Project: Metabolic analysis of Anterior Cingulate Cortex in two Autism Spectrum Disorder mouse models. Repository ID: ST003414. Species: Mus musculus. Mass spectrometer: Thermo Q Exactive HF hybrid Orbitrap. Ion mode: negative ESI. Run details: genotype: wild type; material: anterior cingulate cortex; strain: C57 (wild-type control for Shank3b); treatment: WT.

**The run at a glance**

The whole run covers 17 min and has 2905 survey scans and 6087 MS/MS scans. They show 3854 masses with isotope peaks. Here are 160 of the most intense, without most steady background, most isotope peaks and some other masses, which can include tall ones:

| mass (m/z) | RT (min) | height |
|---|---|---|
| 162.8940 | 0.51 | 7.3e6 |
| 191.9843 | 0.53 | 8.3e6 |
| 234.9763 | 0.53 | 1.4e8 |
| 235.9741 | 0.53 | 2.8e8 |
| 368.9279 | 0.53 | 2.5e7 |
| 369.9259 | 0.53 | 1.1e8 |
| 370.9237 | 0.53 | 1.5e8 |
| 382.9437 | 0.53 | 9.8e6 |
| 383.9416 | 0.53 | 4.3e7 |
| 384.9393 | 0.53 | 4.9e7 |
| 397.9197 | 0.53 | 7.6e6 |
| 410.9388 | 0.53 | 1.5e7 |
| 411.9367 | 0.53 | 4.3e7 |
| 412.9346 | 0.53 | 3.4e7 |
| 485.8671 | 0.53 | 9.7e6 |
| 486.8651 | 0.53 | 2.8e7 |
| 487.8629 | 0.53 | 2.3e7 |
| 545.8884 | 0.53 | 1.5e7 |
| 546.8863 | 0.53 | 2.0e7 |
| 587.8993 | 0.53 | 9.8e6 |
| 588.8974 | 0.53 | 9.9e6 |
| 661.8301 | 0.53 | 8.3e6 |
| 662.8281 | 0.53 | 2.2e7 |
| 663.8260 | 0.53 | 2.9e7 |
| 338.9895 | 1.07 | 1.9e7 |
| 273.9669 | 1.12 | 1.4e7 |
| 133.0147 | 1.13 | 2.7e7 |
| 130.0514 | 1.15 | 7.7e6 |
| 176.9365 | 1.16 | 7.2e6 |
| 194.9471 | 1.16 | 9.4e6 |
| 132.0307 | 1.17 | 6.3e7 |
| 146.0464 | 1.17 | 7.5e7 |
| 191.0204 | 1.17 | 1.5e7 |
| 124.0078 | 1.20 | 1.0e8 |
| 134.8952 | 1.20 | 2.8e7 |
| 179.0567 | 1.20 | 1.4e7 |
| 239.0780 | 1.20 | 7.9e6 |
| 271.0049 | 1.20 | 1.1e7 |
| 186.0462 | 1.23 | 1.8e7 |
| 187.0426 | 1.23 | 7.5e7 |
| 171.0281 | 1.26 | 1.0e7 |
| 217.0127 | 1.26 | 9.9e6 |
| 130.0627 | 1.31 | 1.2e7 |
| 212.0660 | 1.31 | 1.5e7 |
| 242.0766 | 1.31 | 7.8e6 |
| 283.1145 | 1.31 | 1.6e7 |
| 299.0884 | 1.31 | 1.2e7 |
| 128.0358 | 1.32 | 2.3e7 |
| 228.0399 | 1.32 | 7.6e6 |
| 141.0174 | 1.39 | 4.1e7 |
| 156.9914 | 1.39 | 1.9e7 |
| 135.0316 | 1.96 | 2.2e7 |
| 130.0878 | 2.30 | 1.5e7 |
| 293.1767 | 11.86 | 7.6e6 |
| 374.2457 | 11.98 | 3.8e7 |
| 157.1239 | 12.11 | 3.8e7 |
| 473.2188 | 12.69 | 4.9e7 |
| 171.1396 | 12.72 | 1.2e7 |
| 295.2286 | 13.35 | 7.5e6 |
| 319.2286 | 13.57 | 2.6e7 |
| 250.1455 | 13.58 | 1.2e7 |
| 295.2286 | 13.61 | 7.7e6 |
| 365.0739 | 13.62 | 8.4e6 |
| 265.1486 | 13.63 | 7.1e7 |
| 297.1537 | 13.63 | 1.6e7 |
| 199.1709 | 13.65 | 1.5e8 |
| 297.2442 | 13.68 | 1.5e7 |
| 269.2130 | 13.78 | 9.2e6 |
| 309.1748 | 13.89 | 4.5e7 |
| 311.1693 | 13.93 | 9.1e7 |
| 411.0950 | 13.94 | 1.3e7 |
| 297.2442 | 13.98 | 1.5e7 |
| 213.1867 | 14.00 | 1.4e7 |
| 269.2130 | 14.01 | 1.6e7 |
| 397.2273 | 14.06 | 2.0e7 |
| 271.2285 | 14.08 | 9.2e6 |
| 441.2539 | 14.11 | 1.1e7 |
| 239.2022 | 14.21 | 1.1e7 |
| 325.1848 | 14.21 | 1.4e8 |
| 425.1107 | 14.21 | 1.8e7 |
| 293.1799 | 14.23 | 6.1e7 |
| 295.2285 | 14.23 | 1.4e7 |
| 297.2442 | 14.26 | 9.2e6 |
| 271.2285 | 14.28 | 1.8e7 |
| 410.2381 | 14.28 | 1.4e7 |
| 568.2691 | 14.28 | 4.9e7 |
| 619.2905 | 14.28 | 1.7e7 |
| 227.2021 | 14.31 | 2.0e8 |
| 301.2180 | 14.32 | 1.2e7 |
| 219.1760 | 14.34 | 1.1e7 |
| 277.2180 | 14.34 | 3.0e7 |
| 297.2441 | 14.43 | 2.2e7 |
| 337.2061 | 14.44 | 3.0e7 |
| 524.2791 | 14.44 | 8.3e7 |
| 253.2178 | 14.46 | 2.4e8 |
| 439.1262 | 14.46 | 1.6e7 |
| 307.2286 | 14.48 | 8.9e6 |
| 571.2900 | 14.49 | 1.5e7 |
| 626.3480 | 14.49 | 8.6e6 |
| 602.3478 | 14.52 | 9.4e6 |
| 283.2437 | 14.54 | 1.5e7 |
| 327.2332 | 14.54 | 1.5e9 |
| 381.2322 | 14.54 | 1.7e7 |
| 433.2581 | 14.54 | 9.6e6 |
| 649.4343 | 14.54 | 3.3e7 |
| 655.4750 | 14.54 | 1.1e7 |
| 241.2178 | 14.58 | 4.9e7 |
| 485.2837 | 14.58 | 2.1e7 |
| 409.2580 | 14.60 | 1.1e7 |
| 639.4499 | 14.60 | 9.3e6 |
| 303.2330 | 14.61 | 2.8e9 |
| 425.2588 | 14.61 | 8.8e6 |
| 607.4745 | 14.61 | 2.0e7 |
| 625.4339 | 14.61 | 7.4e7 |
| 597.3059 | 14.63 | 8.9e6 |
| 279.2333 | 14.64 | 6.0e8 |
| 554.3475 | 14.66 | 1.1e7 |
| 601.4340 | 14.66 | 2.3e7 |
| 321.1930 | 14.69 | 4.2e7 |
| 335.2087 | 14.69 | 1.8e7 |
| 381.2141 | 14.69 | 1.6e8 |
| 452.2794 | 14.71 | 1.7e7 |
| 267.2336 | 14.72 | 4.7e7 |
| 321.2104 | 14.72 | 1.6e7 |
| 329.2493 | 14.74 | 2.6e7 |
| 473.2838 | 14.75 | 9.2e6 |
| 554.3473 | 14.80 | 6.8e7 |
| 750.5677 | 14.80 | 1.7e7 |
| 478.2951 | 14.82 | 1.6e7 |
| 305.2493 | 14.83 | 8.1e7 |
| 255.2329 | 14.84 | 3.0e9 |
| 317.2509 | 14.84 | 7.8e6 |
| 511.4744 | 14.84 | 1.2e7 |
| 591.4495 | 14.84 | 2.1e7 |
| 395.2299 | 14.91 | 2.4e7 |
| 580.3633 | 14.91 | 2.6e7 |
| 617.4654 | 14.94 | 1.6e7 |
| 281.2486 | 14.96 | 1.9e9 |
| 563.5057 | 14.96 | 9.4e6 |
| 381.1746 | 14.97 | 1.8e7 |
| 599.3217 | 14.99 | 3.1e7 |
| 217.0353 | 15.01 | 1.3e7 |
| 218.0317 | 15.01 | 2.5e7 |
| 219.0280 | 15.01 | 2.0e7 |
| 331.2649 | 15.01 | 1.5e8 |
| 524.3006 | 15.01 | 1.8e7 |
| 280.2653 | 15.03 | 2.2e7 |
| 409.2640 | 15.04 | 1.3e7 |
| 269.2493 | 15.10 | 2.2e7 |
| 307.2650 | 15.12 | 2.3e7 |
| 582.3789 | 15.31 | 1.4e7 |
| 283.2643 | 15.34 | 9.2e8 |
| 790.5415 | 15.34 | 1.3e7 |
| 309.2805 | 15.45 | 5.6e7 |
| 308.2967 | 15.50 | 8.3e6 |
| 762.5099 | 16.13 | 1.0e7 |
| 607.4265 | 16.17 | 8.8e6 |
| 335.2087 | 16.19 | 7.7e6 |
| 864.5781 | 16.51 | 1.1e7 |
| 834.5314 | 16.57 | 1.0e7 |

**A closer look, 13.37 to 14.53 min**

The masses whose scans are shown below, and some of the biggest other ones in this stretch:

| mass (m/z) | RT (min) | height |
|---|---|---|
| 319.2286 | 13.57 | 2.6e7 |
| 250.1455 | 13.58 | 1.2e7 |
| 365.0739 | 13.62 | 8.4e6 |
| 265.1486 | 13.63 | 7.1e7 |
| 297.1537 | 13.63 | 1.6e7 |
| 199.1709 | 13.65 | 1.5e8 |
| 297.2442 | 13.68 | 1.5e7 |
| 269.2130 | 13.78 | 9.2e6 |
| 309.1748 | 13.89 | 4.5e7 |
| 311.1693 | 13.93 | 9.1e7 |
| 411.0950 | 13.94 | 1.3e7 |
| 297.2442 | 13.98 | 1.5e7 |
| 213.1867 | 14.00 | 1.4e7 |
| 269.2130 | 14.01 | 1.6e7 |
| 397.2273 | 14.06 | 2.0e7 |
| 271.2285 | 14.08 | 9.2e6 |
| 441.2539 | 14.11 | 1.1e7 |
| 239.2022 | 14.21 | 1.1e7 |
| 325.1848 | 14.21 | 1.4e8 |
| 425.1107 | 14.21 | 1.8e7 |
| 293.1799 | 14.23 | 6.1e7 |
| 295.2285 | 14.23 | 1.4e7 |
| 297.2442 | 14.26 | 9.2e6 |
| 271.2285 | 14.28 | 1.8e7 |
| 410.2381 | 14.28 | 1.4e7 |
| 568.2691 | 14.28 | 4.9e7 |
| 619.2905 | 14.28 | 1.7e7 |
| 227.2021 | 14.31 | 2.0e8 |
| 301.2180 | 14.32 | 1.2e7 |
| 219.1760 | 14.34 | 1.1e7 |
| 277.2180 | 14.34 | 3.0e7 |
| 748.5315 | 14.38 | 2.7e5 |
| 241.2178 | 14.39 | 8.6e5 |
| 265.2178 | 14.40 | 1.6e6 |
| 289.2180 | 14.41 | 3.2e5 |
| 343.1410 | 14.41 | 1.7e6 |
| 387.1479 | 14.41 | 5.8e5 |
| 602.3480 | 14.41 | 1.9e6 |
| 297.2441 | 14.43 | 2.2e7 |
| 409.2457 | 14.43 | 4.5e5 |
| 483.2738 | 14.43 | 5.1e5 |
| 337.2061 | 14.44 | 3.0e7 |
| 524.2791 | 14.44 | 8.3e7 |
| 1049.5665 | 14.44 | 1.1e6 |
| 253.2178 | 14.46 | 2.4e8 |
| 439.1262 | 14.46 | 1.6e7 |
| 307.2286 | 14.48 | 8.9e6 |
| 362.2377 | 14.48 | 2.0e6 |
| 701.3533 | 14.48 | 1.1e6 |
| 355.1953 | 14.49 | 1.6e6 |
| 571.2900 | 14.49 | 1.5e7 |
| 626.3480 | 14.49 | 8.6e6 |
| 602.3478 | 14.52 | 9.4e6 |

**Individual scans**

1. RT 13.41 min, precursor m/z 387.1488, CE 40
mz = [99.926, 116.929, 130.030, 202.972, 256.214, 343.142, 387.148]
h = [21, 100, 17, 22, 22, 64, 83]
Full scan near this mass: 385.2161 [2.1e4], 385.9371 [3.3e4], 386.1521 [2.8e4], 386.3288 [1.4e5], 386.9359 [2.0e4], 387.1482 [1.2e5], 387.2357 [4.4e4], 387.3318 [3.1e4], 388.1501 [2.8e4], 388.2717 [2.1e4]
Reads as iron adduct ion (FeC17H31O6-). Estimated probability 0.52.

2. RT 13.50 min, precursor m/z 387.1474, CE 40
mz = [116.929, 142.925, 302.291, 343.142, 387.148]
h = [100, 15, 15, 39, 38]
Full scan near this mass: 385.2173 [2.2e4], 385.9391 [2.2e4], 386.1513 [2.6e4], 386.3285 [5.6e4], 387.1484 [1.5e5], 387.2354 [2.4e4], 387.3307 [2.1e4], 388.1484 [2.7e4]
Reads as iron adduct ion (FeC17H31O6-). Estimated probability 0.52.

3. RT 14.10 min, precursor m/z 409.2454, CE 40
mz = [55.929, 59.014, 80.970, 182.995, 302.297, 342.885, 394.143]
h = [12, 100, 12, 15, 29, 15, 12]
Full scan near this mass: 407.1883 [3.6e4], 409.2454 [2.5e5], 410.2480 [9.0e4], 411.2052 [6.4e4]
Tentative formulas, best first: C19H37O9-, score 0.28.

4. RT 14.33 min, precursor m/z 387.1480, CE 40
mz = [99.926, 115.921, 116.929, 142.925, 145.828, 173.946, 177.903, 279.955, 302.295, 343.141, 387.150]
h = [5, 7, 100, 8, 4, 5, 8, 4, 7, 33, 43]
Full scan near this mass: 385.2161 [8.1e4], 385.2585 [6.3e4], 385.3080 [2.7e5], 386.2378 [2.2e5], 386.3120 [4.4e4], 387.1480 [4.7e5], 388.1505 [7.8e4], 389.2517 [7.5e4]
Reads as iron adduct ion (FeC17H31O6-). Estimated probability 0.52.

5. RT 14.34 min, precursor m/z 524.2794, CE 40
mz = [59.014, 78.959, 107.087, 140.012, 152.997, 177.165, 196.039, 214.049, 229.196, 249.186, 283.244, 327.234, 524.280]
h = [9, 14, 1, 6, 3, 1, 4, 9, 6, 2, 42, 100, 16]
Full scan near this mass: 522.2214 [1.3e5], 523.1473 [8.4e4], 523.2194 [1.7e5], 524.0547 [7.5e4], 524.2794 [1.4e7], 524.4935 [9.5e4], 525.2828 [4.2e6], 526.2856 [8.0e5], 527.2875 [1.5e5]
Level 3: LPE 22:6 | C27H44NO7P | [M-H]-. Double-bond position and branching are not determined.

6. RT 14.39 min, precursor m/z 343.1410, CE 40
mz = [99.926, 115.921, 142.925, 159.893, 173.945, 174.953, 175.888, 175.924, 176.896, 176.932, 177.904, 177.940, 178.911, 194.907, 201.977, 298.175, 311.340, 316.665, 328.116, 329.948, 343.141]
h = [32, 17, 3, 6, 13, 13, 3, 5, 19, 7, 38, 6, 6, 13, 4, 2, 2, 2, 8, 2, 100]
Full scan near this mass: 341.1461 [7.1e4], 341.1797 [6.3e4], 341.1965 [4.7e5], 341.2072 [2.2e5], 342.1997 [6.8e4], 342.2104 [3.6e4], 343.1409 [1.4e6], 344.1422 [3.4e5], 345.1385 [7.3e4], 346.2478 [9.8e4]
Reads as metal adduct ion. Estimated probability 0.76.

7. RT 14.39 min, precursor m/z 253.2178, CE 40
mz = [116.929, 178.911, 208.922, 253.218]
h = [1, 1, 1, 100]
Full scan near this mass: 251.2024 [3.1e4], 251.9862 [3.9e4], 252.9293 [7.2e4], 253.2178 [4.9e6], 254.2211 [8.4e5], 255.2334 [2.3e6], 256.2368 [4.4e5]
Best ion formula, uncertain: C16H29O2-. A better scan would help confirm this.

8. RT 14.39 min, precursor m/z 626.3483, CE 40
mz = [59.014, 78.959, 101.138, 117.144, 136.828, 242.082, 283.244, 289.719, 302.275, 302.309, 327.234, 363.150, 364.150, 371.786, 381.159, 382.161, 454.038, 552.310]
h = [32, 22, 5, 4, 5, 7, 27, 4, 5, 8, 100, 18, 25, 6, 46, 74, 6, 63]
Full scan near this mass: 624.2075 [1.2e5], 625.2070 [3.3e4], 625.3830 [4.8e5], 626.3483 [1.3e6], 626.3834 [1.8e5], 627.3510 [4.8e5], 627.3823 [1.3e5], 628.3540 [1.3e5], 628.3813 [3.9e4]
A weak lead: LPC 22:6, C30H50NO7P, [M+CH3COO]-. Estimated probability 0.62.

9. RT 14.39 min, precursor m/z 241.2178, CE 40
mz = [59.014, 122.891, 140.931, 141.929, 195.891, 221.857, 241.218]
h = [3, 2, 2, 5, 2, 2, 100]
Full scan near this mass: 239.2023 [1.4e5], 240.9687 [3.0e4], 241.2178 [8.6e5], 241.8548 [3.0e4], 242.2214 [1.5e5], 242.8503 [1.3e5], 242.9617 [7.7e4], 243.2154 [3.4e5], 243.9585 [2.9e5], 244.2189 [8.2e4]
Likely formula C15H30O2 ([M-H]-, ion C15H29O2-).

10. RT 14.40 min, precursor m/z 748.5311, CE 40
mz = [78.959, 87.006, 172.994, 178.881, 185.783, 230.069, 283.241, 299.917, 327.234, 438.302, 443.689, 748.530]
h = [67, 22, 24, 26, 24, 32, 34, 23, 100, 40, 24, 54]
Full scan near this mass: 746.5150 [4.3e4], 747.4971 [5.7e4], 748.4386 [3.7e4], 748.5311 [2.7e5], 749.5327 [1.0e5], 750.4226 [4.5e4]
Likely the lipid PE O-38:6 (C43H76NO7P, [M-H]-).

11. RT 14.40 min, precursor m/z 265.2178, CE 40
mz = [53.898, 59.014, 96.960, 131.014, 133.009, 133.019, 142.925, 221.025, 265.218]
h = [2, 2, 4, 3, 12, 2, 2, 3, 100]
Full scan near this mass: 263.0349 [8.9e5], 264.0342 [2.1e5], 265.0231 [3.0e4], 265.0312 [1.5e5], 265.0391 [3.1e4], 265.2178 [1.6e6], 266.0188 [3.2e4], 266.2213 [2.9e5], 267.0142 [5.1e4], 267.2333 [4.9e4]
Best ion formula, uncertain: C17H29O2-. May be an in-source fragment.

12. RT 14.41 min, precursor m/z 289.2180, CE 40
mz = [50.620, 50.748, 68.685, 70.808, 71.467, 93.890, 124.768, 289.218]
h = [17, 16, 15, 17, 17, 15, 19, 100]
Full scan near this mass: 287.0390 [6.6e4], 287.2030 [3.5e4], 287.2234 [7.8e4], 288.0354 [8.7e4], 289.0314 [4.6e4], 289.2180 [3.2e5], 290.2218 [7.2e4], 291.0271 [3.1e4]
Best ion formula, uncertain: C19H29O2-. A better scan would help confirm this.

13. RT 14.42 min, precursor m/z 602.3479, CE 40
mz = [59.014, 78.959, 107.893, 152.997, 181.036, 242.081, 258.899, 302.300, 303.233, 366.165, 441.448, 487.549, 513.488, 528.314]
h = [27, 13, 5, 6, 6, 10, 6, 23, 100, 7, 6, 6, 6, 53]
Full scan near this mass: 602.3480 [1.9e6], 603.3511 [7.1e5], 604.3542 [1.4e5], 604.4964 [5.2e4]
Likely the lipid LPC 20:4 (C28H50NO7P, [M+CH3COO]-). Estimated probability 0.77.

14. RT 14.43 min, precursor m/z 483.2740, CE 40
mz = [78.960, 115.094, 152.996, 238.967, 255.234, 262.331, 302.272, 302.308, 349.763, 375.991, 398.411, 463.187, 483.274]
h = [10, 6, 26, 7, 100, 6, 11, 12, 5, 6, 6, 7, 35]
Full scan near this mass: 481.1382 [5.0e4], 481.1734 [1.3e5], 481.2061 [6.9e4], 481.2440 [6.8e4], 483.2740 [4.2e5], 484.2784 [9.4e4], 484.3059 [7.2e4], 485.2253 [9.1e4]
A weak lead: LPG 16:0, C22H45O9P, [M-H]-. A better scan would help confirm this. Estimated probability 0.60.

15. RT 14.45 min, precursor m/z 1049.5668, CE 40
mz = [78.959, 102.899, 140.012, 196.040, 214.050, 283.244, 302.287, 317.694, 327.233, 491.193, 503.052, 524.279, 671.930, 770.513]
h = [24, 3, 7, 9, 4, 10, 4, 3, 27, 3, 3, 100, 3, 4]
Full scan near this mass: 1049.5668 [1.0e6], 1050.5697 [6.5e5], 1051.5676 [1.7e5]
Comes out with scan 5, and together they fit one molecule, C27H44NO7P, as [M-H]- there and [2M-H]- here. That would make the ion C54H87N2O14P2-.

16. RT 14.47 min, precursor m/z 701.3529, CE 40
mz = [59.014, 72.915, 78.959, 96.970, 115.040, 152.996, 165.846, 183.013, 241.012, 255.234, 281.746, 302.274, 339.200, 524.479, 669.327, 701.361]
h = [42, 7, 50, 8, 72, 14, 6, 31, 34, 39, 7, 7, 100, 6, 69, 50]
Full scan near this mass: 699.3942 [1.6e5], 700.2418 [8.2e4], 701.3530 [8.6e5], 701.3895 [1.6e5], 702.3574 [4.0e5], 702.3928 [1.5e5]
Precursor loses CH4O to 669.327.

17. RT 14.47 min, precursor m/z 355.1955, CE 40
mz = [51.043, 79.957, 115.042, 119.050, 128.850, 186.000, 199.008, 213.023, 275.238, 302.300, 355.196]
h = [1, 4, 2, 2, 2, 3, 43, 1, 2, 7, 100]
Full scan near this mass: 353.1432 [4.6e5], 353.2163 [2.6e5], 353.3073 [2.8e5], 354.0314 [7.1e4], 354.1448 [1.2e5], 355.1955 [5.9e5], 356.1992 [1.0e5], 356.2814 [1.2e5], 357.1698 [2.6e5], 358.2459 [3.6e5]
Likely formula C19H32O4S ([M-H]-, ion C19H31O4S-). Estimated probability 0.92.

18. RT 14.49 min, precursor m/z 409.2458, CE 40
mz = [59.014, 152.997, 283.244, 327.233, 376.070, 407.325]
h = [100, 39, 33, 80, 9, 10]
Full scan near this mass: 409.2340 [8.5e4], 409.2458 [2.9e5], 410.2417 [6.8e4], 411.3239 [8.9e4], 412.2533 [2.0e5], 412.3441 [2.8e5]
Best ion formula, uncertain: C19H37O9-. A better scan would help confirm this. Much of the strong signal is not assigned to this ion.

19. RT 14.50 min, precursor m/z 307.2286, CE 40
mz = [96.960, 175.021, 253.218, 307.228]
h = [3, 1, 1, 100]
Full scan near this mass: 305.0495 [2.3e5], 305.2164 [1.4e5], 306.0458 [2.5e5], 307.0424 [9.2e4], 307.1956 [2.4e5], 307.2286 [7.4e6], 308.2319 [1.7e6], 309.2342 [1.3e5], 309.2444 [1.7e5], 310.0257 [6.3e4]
Best ion formula, uncertain: C19H31O3-. Another ion of the same compound would help confirm this.

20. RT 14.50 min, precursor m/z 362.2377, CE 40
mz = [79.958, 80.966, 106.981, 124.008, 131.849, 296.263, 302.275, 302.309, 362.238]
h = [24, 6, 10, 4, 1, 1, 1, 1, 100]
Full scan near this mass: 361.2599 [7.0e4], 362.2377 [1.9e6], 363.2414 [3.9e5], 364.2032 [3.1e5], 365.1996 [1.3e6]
Likely Tau-C16:0, CCCCCCCCCCCCCCCC(=O)NCCS(=O)(=O)O or a close isomer (C18H37NO4S, [M-H]-). Estimated probability 0.81.

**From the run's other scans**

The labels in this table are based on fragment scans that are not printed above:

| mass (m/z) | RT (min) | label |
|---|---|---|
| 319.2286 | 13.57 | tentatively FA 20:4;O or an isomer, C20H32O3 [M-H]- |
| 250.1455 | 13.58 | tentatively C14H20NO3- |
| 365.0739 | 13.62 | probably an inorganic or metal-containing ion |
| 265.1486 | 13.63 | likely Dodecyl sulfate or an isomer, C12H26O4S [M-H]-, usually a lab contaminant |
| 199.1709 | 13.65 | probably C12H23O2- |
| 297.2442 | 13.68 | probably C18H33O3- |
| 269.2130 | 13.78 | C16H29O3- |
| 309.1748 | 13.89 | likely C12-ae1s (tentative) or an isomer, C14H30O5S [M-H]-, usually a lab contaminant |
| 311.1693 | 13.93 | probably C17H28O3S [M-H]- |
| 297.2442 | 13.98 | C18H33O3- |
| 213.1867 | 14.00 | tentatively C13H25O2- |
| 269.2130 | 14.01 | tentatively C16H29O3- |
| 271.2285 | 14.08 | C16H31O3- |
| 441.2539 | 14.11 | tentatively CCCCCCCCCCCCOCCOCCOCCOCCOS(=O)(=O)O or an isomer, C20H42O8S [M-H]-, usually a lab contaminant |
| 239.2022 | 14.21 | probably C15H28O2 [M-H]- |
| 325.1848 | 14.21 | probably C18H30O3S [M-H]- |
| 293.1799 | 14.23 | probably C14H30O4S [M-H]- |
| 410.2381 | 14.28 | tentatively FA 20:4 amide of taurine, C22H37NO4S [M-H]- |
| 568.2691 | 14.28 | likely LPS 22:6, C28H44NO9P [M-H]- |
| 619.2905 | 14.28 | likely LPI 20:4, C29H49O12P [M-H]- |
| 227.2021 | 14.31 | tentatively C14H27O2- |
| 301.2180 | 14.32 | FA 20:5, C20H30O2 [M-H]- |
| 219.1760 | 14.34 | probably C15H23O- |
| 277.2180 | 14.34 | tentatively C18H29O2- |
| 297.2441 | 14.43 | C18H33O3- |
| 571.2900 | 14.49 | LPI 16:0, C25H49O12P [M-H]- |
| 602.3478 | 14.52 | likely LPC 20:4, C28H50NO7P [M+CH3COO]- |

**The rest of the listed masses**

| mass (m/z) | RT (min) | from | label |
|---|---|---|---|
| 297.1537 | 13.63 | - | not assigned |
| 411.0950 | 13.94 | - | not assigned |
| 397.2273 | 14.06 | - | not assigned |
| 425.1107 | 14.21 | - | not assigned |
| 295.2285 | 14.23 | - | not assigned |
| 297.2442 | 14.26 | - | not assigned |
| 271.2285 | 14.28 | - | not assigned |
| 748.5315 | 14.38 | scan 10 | likely PE O-38:6, C43H76NO7P [M-H]- |
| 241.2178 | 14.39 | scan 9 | probably C15H30O2 [M-H]- |
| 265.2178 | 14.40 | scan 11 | tentatively C17H29O2- |
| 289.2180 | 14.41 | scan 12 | tentatively C19H29O2- |
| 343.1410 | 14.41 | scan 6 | probably a metal adduct ion |
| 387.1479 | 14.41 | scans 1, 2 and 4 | probably an iron adduct ion |
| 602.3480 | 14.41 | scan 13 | likely LPC 20:4, C28H50NO7P [M+CH3COO]- |
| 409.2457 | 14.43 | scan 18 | tentatively C19H37O9- (the spectrum may be mixed) |
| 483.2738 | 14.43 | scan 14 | tentatively LPG 16:0, C22H45O9P [M-H]- |
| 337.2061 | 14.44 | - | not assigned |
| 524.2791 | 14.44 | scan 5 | LPE 22:6, C27H44NO7P [M-H]- |
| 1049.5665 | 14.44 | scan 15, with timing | probably [2M-H]- of the molecule that gives 524.2791 (LPE 22:6) |
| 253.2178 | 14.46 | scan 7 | tentatively C16H29O2- |
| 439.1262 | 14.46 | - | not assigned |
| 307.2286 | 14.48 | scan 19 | tentatively C19H31O3- |
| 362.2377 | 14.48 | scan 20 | likely Tau-C16:0 or an isomer, C18H37NO4S [M-H]- |
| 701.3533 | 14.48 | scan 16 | not assigned |
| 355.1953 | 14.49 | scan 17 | probably C19H32O4S [M-H]- |
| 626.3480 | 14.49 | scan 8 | tentatively LPC 22:6, C30H50NO7P [M+CH3COO]- |

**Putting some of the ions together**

- At 14.44 min, 2 masses probably come from one molecule, LPE 22:6 (C27H44NO7P): 524.2791 [M-H]- and 1049.5665 [2M-H]-.